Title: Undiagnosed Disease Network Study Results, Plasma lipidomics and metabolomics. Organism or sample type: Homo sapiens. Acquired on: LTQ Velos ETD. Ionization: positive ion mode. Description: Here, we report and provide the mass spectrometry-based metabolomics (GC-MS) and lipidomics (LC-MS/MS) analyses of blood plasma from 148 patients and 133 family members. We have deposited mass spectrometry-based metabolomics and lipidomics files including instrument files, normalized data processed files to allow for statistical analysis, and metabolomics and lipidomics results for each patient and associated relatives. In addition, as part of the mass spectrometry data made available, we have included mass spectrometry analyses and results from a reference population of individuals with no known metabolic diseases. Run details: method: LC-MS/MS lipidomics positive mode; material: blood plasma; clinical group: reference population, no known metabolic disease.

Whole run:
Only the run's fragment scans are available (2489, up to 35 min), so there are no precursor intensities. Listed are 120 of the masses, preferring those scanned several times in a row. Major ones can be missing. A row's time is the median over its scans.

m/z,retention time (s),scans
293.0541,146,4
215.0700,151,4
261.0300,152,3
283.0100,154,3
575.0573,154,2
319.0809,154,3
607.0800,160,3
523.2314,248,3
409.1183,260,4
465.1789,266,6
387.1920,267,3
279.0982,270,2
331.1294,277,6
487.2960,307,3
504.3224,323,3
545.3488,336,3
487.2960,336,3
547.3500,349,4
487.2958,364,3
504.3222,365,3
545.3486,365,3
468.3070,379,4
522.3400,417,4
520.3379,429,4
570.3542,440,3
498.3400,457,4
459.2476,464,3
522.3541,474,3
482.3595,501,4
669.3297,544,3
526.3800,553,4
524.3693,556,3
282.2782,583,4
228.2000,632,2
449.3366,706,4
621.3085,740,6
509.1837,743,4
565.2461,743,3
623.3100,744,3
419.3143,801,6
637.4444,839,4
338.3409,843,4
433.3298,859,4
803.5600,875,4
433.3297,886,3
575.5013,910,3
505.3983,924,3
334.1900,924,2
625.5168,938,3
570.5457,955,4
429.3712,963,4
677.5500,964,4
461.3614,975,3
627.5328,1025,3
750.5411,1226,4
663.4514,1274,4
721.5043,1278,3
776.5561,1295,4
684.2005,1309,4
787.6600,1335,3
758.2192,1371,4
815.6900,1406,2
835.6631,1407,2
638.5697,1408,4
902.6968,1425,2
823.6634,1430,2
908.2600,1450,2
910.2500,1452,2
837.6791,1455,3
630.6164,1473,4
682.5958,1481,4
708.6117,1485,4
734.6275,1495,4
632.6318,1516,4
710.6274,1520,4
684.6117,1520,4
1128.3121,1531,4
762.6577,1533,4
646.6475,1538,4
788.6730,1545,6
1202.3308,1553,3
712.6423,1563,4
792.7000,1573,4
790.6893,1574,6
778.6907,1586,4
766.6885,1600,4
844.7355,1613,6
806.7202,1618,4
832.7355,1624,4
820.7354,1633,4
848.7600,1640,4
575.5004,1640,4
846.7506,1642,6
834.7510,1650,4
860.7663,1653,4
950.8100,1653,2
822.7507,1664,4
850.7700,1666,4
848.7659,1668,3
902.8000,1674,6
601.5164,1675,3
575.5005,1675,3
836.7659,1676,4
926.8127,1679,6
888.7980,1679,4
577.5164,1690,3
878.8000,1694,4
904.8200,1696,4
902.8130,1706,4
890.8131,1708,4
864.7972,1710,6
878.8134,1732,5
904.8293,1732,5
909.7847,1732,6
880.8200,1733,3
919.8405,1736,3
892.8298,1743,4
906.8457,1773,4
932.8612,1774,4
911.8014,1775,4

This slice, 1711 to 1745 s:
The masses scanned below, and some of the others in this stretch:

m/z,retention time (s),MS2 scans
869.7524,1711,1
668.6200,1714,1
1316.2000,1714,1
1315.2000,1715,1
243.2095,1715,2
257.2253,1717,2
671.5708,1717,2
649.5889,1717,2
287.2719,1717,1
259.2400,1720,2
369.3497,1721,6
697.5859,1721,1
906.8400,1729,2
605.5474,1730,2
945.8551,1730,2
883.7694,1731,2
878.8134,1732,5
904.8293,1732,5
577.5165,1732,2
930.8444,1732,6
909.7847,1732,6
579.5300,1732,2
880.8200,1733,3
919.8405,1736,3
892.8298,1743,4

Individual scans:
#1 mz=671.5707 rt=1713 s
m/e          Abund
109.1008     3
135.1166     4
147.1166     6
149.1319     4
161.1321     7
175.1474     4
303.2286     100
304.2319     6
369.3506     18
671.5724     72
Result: Assigned product ions: 369.3506 C27H45+, 303.2286 C18H32NaO2+, 161.1321 C12H17+. A weak lead: CE 18:2, C45H76O2, [M+Na]+. (p = 0.57)

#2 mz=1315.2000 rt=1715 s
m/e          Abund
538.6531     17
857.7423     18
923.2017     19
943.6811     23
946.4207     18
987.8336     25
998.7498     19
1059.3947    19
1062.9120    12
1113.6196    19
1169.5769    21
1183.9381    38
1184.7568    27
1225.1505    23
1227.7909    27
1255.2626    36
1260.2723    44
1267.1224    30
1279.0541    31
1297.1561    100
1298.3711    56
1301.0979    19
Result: Ion formula probably C90H156NO4+. Another ion of the same compound would help confirm this.

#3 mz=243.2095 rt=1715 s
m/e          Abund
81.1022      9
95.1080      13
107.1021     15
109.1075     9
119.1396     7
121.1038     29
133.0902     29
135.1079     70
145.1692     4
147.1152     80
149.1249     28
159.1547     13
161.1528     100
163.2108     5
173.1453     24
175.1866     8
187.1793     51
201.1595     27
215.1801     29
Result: Composition C18H27+; not identified further. This scan alone may not settle the call. Some main peaks are unassigned, so the spectrum may be mixed.

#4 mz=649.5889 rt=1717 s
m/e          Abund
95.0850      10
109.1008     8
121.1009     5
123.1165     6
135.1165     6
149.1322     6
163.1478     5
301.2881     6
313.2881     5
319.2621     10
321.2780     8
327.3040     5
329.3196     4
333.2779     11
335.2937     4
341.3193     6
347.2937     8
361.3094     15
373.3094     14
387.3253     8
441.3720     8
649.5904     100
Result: Appears at about the same time as scan 1, and together they fit one molecule, C45H76O2, as [M+Na]+ there and [M+H]+ here. The ion is then C45H77O2+.

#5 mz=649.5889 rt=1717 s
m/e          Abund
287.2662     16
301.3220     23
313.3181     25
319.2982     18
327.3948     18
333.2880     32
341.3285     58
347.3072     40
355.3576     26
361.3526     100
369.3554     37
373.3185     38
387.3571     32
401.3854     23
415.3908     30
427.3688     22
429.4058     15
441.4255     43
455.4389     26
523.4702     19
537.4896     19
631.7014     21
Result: Elutes with scan 1, and the two masses fit one molecule, C45H76O2, as [M+Na]+ there and [M+H]+ here. So this ion is probably C45H77O2+.

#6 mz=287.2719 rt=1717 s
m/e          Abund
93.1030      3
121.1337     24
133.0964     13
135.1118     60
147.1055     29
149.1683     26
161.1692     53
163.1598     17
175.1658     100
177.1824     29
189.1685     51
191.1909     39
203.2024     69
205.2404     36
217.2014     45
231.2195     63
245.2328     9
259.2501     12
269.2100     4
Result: Composition C21H35+; not identified further. This scan alone may not settle the call. Some main peaks are unassigned, so the spectrum may be mixed.

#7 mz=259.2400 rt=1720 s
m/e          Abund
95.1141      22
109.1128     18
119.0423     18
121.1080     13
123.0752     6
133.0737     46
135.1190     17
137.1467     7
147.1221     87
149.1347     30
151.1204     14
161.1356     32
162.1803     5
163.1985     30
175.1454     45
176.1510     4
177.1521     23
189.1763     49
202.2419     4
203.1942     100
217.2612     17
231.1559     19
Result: Composition C19H31+; not identified further. This scan alone may not settle the call. Some main peaks are unassigned, so the spectrum may be mixed.

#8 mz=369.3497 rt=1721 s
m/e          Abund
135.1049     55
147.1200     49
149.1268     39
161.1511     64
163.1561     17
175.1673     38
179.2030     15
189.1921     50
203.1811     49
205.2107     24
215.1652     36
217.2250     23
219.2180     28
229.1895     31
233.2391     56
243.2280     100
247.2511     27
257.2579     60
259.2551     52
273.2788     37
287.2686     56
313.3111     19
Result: Ion formula probably C27H45+. This scan alone may not settle the call. Some main peaks are unassigned, so the spectrum may be mixed.

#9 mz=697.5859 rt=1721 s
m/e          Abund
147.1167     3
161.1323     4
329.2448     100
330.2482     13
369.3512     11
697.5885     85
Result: Fragment formulas: 369.3512 C27H45+, 329.2448 C20H34NaO2+, 161.1323 C12H17+. Ion C47H78NaO2+, likely [M+Na]+ of C47H78O2; structure open. (p = 0.95) Likely class: Steroids and steroid derivatives.

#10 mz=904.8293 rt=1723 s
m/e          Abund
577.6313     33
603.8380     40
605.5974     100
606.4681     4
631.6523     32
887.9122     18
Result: Composition C57H110NO6+; not identified further. This scan alone may not settle the call.

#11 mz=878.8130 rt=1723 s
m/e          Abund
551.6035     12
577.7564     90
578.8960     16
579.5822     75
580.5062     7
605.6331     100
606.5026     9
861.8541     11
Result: Ion formula probably C55H108NO6+. This scan alone may not settle the call.

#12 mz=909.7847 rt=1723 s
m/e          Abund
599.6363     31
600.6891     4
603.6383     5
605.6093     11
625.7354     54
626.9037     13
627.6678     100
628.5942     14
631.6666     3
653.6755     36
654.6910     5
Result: Composition C57H106NaO6+; not identified further. This scan alone may not settle the call.

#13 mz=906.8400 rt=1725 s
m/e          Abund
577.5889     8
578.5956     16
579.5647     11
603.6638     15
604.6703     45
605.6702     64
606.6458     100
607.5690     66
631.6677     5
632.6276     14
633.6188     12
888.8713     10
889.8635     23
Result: Ion formula probably C57H110NO6+. What was isolated is the M+2 isotope of that ion.

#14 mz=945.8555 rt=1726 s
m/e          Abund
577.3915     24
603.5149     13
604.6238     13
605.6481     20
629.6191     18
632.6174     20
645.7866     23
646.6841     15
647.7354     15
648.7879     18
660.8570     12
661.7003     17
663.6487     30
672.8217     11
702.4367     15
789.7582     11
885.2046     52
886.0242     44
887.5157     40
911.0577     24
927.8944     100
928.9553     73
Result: Ion formula probably C59H113N2O6+. Another ion of the same compound would help confirm this.

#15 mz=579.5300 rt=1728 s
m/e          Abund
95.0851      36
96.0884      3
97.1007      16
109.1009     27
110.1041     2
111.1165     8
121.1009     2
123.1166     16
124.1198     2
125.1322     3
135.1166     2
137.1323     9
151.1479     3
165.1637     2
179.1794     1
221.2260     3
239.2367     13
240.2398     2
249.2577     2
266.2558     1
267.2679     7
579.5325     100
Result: Assigned ions: 239.2367 C16H31O+, 137.1323 C10H17+, 123.1166 C9H15+, 109.1009 C8H13+, 97.1007 C7H13+, 95.0851 C7H11+. Ion formula probably C37H71O4+.

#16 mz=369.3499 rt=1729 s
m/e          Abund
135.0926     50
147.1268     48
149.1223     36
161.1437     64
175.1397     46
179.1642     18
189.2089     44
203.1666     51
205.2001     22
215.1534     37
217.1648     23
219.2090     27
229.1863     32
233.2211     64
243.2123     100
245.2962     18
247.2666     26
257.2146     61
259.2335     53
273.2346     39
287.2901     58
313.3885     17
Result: Ion formula probably C27H45+. This scan alone may not settle the call. Some main peaks are unassigned, so the spectrum may be mixed.

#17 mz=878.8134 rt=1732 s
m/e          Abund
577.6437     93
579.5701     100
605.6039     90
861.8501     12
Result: Ion formula probably C55H108NO6+. This scan alone may not settle the call.

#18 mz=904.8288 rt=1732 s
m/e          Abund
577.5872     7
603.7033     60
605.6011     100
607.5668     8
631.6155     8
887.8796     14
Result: Composition C57H110NO6+; not identified further. This scan alone may not settle the call.

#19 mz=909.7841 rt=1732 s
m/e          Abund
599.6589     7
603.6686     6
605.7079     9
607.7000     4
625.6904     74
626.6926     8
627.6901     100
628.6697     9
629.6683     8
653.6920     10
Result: Composition C57H106NaO6+; not identified further. This scan alone may not settle the call.

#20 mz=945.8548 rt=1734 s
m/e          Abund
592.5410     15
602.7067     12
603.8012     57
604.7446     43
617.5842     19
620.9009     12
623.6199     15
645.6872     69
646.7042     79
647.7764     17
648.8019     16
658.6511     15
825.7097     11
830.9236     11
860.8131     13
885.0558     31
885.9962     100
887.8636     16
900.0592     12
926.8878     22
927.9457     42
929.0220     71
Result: Ion formula probably C59H113N2O6+. Another ion of the same compound would help confirm this.

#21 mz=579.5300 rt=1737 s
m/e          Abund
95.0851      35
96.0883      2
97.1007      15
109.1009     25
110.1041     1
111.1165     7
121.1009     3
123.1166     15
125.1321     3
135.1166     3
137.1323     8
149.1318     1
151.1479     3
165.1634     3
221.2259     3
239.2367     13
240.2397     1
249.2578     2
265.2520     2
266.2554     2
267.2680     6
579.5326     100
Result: Assigned ions: 109.1009 C8H13+, 97.1007 C7H13+, 95.0851 C7H11+. Ion formula probably C37H71O4+.

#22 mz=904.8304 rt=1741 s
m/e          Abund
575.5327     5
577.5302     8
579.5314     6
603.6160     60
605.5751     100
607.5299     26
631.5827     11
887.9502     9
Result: Assigned product ions: 607.5299 C38H71O5+, 579.5314 C37H71O4+. Ion formula probably C57H110NO6+. (p = 0.68)

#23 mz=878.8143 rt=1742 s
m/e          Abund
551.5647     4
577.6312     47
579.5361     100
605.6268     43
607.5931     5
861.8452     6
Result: Ion formula probably C55H108NO6+.

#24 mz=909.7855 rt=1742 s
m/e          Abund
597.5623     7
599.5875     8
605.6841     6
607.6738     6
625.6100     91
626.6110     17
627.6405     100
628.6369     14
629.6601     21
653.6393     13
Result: Ion C57H106NaO6+, likely [M+Na]+ of C57H106O6; structure open. (p = 0.92) Likely class: Glycerolipids. This scan alone may not settle the call.

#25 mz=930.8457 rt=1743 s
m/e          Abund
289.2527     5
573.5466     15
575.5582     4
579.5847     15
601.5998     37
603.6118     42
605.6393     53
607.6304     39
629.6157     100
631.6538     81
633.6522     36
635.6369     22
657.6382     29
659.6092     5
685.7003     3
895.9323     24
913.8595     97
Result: Assigned ions: 657.6382 C41H85O5+, 633.6522 C43H85O2+. Ion formula probably C59H112NO6+.

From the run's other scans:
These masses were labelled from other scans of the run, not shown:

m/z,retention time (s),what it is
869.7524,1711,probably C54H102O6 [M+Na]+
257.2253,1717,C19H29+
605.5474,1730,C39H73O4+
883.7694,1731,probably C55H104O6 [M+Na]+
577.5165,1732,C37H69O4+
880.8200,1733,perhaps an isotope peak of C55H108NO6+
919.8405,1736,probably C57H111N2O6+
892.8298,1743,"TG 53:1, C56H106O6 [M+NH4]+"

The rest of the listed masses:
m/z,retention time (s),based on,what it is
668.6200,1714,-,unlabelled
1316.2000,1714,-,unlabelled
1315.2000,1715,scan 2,tentatively C90H156NO4+
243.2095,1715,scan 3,probably C18H27+ (the spectrum may be mixed)
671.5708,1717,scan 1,"tentatively CE 18:2, C45H76O2 [M+Na]+"
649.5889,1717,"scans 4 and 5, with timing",probably [M+H]+ of the molecule that gives 671.5708 (tentatively CE 18:2)
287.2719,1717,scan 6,probably C21H35+ (the spectrum may be mixed)
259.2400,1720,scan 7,probably C19H31+ (the spectrum may be mixed)
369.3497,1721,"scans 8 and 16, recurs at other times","tentatively C27H45+ (the spectrum may be mixed) (perhaps background, or a peak's tail)"
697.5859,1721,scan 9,probably C47H78O2 [M+Na]+
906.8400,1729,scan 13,perhaps an isotope peak of C57H110NO6+
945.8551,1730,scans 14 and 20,tentatively C59H113N2O6+
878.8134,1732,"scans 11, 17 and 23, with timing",probably [M+NH4]+ of the molecule that gives 883.7694 (C55H104O6)
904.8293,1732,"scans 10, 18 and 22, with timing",probably [M+NH4]+ of the molecule that gives 909.7847 (C57H106O6)
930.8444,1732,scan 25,tentatively C59H112NO6+
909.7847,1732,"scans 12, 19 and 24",probably C57H106O6 [M+Na]+
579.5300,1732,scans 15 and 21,tentatively C37H71O4+

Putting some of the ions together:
- At 1717 s, 2 masses probably come from one molecule, tentatively CE 18:2 (C45H76O2): 671.5708 [M+Na]+ and 649.5889 [M+H]+.
- At 1731 s, 2 masses probably come from one molecule, C55H104O6: 883.7694 [M+Na]+ and 878.8134 [M+NH4]+.
- At 1732 s, 2 masses probably come from one molecule, C57H106O6: 909.7847 [M+Na]+ and 904.8293 [M+NH4]+.